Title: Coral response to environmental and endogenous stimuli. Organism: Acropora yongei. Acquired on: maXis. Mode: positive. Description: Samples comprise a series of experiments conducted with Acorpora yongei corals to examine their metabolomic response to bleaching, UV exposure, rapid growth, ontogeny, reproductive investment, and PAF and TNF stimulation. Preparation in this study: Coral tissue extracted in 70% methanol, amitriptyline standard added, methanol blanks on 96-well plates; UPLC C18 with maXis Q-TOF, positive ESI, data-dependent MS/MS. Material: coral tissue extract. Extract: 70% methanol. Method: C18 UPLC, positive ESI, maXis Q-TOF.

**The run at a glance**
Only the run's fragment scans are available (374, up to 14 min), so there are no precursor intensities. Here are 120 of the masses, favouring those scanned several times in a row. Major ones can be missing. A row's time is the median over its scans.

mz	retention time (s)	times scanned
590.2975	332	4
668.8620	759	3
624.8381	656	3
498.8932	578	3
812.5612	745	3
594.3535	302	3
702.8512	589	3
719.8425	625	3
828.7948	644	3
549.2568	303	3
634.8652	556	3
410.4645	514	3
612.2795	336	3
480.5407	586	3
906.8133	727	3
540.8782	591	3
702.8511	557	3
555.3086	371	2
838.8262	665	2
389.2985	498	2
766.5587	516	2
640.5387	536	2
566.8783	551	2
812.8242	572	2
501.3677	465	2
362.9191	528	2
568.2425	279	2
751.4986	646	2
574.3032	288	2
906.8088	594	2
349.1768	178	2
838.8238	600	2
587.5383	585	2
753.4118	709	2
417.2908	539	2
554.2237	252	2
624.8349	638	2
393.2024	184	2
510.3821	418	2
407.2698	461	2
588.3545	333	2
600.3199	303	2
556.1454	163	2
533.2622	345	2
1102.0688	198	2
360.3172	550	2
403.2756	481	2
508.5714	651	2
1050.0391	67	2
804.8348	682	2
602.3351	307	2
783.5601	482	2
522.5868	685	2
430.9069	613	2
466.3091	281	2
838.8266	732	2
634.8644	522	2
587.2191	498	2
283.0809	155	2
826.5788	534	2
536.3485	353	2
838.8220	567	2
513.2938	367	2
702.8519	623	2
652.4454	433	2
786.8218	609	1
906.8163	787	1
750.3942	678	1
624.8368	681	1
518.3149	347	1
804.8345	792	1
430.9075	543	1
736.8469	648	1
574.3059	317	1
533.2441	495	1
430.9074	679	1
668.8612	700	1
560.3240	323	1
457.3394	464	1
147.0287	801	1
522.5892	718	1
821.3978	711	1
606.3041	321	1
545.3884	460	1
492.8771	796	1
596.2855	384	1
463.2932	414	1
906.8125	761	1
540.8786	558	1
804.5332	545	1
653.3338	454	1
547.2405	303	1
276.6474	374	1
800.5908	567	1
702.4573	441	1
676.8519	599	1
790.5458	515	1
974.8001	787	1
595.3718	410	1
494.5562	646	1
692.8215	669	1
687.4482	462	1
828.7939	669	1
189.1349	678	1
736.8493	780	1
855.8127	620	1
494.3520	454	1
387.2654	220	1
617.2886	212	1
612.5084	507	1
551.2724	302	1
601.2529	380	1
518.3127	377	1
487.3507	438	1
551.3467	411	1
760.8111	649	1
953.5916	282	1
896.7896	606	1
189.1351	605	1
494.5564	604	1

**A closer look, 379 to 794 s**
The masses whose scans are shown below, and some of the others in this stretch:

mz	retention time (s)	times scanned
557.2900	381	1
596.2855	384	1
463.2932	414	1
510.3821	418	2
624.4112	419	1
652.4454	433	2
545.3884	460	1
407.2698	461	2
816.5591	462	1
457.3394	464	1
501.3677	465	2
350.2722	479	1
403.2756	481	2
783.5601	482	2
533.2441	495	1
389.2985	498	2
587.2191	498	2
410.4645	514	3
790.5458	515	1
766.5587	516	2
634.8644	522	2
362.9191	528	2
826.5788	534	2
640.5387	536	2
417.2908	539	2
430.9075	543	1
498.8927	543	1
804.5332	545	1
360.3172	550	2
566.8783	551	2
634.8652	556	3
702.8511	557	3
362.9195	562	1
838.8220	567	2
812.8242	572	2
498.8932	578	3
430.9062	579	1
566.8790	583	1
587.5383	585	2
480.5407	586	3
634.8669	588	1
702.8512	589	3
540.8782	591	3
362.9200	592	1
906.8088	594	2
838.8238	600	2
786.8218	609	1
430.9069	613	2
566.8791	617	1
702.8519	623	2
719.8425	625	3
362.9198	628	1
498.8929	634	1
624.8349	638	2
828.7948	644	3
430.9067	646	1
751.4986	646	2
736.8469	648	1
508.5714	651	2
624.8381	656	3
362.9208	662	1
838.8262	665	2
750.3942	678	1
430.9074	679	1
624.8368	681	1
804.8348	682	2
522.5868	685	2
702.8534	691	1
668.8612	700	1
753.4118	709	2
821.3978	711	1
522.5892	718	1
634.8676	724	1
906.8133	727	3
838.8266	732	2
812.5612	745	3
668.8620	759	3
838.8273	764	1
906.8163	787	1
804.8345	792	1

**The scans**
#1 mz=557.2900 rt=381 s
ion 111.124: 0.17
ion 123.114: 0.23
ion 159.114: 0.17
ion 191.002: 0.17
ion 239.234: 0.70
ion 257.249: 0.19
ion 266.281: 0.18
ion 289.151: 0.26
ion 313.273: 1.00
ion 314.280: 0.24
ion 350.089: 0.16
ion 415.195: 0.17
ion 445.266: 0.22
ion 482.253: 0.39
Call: Tentative composition C28H46O9P+. Another ion of the same compound would help confirm this.

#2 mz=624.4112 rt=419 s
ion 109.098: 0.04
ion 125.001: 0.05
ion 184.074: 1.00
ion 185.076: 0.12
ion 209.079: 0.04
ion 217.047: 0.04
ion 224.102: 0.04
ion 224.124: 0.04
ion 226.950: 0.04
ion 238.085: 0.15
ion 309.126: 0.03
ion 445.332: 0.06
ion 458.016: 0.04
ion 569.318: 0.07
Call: Tentatively the lipid LPC 26:6 (C34H58NO7P, [M+H]+). This scan alone may not settle the call.
Peaks:
m/z 125.001 C2H6O4P+
m/z 445.332 C28H45O4+

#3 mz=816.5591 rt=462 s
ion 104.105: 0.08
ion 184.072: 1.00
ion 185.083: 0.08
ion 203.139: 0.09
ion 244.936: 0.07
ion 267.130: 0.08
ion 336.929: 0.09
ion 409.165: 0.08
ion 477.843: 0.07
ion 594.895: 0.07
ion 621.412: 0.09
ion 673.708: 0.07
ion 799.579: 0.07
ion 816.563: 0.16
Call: Tentative composition C47H79NO8P+.
Peaks:
m/z 104.105 C5H14NO+
m/z 184.072 C5H15NO4P+
m/z 185.083 C9H13O4+
m/z 816.563 C47H79NO8P+ (precursor)

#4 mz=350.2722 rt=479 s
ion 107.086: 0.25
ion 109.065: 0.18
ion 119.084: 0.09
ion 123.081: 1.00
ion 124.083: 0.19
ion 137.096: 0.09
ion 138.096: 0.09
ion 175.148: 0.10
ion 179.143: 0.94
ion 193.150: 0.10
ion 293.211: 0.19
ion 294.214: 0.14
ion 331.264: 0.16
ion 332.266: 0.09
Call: Tentative composition C21H36NO3+.
Peaks:
m/z 107.086 C8H11+
m/z 109.065 C7H9O+
m/z 119.084 C9H11+
m/z 123.081 C8H11O+
m/z 137.096 C9H13O+
m/z 175.148 C13H19+
m/z 179.143 C12H19O+
m/z 293.211 C18H29O3+

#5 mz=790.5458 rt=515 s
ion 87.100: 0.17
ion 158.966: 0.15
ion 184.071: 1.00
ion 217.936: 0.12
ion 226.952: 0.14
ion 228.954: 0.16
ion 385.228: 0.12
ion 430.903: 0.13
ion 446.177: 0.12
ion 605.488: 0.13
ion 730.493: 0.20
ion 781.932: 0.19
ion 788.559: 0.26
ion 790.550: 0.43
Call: Tentative composition C43H78NNaO8P+. Another ion of the same compound would help confirm this.

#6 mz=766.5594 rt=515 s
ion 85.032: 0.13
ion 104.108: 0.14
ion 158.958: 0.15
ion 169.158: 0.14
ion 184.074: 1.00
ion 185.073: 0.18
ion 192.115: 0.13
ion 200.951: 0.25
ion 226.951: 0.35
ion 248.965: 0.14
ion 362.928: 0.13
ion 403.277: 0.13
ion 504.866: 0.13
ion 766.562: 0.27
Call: Tentative composition C40H81NO10P+. This scan alone may not settle the call.

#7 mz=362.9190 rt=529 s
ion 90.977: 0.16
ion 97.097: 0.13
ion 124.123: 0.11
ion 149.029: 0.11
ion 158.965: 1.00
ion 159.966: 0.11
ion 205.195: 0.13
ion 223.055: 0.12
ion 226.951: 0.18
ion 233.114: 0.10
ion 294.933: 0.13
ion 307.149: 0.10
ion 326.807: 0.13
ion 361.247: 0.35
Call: Likely inorganic or metal-containing ion. This scan alone may not settle the call.

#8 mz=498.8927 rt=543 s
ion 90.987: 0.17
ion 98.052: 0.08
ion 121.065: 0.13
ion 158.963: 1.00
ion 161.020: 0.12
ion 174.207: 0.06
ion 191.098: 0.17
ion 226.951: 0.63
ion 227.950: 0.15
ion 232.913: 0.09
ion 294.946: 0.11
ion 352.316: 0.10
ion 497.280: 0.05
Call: Likely inorganic or metal-containing ion. This scan alone may not settle the call.

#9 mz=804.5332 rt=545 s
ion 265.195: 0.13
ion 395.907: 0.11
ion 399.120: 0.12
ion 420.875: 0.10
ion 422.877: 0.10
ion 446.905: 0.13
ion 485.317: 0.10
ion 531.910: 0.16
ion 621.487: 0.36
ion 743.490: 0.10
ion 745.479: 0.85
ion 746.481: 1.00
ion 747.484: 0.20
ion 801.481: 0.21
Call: Tentative composition C44H80KNO7P+. Another ion of the same compound would help confirm this.
Peaks:
m/z 485.317 C25H51KO4P+
m/z 746.481 C41H74KNO6P+

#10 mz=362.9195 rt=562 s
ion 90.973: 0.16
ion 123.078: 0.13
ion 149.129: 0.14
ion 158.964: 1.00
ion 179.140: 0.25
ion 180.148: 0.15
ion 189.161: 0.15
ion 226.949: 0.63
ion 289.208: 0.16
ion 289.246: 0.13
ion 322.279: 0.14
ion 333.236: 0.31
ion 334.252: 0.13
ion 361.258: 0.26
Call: Likely inorganic or metal-containing ion. This scan alone may not settle the call.

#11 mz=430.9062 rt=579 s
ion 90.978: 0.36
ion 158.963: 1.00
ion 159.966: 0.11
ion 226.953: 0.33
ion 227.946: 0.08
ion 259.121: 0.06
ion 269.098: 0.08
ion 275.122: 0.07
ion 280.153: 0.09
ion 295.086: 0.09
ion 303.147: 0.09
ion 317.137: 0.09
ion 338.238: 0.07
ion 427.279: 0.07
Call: Likely inorganic or metal-containing ion.

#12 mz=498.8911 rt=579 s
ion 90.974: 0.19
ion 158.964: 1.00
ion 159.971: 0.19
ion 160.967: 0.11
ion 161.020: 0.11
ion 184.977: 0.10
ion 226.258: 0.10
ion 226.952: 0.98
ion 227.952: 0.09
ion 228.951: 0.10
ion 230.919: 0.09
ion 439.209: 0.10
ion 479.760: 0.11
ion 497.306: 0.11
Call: Likely inorganic or metal-containing ion.

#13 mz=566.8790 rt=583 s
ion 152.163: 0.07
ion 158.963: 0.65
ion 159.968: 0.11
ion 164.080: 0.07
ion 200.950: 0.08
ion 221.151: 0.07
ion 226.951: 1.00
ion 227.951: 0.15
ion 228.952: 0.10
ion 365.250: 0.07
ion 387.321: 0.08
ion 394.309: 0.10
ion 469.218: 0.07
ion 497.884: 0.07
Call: Likely inorganic or metal-containing ion. This scan alone may not settle the call.

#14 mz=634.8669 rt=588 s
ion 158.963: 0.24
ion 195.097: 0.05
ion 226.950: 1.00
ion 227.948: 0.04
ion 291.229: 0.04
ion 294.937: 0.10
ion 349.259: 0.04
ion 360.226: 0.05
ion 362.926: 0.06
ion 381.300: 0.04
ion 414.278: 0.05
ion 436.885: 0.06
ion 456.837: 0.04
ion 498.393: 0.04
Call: Likely inorganic or metal-containing ion. This scan alone may not settle the call.

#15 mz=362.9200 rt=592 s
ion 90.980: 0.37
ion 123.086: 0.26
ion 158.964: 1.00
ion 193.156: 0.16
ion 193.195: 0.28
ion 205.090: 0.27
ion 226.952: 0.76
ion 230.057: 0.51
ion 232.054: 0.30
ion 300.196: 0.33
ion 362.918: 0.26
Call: Likely inorganic or metal-containing ion. This scan alone may not settle the call.

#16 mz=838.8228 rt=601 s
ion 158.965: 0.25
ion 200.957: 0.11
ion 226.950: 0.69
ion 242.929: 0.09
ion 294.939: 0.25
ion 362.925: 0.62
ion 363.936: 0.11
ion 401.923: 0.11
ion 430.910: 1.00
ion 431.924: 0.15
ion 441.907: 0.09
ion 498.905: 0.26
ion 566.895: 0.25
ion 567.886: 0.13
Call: Probably not a sample metabolite as such: salt cluster ion, C9H11N2O25Na11K+. This scan alone may not settle the call.

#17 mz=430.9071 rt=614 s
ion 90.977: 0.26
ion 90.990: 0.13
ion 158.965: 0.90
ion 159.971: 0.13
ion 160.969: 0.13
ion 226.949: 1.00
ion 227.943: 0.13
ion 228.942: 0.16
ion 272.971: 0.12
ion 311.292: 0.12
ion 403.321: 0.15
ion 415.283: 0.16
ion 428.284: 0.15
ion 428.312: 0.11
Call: Likely inorganic or metal-containing ion.

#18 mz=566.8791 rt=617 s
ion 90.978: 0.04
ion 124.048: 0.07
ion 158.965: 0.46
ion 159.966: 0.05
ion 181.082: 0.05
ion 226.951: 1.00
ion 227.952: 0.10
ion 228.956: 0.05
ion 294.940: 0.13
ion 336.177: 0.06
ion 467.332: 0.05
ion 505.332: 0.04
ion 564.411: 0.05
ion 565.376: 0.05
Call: Likely inorganic or metal-containing ion.

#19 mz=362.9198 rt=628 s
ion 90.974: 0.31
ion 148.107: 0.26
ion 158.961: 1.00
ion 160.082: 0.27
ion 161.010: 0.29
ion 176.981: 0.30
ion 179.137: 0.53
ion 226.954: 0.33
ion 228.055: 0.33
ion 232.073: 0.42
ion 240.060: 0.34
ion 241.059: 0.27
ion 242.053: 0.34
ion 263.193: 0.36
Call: Likely inorganic or metal-containing ion. This scan alone may not settle the call.

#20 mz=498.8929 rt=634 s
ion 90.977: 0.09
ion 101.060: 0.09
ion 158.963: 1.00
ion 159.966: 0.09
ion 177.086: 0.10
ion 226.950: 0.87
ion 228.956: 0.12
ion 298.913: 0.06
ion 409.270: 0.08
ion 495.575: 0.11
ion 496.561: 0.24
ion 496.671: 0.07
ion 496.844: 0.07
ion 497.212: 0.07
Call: Likely inorganic or metal-containing ion.

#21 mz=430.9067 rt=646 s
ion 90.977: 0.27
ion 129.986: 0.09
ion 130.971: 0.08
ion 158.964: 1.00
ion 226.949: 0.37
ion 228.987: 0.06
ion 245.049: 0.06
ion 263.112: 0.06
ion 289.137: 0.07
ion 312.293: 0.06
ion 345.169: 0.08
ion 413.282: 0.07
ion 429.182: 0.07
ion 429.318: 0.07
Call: Likely inorganic or metal-containing ion.

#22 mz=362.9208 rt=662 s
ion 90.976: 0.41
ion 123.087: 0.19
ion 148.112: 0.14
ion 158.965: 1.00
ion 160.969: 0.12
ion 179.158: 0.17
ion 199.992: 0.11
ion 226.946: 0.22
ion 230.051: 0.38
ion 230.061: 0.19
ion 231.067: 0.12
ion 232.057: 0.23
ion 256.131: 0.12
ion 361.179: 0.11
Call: Likely inorganic or metal-containing ion. This scan alone may not settle the call.

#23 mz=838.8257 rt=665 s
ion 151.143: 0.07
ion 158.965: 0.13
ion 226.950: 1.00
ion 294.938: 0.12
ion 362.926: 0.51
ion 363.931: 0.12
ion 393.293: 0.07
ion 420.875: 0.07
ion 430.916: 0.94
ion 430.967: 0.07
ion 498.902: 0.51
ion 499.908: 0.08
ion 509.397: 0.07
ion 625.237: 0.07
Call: Probably not a sample metabolite as such: salt cluster ion, C9H8O17F12P2Na7+. This scan alone may not settle the call.

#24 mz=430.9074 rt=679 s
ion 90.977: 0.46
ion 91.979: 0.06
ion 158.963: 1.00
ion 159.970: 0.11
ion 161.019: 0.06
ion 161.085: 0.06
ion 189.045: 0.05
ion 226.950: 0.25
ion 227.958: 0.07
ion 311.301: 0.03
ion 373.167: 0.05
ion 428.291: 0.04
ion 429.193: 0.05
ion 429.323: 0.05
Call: Likely inorganic or metal-containing ion.

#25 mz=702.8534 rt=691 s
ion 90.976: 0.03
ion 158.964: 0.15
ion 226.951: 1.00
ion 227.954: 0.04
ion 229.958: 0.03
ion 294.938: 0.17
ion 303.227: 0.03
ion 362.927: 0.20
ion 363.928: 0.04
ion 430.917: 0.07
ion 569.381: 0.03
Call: Probably not a sample metabolite as such: salt cluster ion, C7H14O21P2Na9+.

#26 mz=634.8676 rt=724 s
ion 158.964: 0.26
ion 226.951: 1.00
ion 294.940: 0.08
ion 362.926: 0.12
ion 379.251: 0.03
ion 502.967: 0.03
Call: Likely inorganic or metal-containing ion.

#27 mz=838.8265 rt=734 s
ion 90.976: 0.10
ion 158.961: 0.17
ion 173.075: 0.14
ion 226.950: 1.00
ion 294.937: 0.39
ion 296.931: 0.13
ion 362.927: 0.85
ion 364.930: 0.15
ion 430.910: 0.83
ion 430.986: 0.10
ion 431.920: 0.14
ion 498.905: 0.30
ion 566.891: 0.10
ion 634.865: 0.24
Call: Probably not a sample metabolite as such: salt cluster ion, C9H8O17F12P2Na7+. This scan alone may not settle the call.

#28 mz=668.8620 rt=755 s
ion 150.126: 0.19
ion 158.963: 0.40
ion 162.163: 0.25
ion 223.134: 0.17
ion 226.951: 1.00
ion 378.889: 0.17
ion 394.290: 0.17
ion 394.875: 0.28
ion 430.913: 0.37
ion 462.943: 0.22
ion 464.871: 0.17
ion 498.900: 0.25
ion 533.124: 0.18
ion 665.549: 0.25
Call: Likely inorganic or metal-containing ion. This scan alone may not settle the call.

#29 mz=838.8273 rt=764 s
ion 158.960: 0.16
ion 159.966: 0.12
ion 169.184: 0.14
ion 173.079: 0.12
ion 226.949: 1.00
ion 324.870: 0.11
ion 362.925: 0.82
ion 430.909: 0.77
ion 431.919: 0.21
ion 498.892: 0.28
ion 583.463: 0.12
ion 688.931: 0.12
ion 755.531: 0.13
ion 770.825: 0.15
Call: Probably not a sample metabolite as such: salt cluster ion, C9H8O17F12P2Na7+. This scan alone may not settle the call.

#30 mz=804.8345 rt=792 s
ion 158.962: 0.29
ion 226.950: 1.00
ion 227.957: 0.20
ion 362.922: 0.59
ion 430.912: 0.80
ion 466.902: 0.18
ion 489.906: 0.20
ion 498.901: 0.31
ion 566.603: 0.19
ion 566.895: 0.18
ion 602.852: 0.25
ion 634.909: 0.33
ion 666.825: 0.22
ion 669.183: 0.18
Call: Probably not a sample metabolite as such: salt cluster ion, C11H9O19F6Na9K+. This scan alone may not settle the call.

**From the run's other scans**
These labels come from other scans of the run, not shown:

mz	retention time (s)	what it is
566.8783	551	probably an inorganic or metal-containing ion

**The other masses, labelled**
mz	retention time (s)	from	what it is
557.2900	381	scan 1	tentatively C28H46O9P+
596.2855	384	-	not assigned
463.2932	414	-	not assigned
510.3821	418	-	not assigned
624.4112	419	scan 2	tentatively LPC 26:6, C34H58NO7P [M+H]+
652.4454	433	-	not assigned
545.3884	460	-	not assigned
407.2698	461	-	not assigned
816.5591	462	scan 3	tentatively C47H79NO8P+
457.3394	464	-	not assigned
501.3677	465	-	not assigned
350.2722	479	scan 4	tentatively C21H36NO3+
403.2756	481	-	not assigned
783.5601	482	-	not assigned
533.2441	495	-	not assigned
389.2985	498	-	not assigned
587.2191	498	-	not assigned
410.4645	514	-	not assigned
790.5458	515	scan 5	tentatively C43H78NNaO8P+
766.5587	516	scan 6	tentatively C40H81NO10P+
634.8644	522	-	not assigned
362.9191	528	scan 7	probably an inorganic or metal-containing ion
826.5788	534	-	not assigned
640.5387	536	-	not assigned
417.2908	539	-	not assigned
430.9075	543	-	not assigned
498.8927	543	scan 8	probably an inorganic or metal-containing ion
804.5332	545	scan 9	tentatively C44H80KNO7P+
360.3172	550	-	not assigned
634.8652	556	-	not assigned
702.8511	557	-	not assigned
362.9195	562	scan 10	probably an inorganic or metal-containing ion
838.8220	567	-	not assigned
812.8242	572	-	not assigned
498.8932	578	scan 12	probably an inorganic or metal-containing ion
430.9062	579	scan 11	probably an inorganic or metal-containing ion
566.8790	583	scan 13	probably an inorganic or metal-containing ion
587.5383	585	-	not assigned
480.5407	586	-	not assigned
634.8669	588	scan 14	probably an inorganic or metal-containing ion
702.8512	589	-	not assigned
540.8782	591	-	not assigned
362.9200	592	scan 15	probably an inorganic or metal-containing ion
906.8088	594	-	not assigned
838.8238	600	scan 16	probably a salt cluster ion
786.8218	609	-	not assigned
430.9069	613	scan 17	probably an inorganic or metal-containing ion
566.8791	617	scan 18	probably an inorganic or metal-containing ion
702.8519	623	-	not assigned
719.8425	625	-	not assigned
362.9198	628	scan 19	probably an inorganic or metal-containing ion
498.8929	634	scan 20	probably an inorganic or metal-containing ion
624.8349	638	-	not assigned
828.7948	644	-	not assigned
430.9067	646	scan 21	probably an inorganic or metal-containing ion
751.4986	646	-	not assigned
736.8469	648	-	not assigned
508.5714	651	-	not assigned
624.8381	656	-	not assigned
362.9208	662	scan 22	probably an inorganic or metal-containing ion
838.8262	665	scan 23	probably a salt cluster ion
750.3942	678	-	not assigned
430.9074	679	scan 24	probably an inorganic or metal-containing ion
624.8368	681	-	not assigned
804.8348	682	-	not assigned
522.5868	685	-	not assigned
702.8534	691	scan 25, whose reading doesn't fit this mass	not assigned
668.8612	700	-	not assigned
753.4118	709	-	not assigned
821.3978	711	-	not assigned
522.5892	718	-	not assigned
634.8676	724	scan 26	probably an inorganic or metal-containing ion
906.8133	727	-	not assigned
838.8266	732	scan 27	probably a salt cluster ion
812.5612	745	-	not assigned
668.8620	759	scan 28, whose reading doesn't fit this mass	not assigned
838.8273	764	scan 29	probably a salt cluster ion
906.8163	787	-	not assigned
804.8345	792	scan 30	probably a salt cluster ion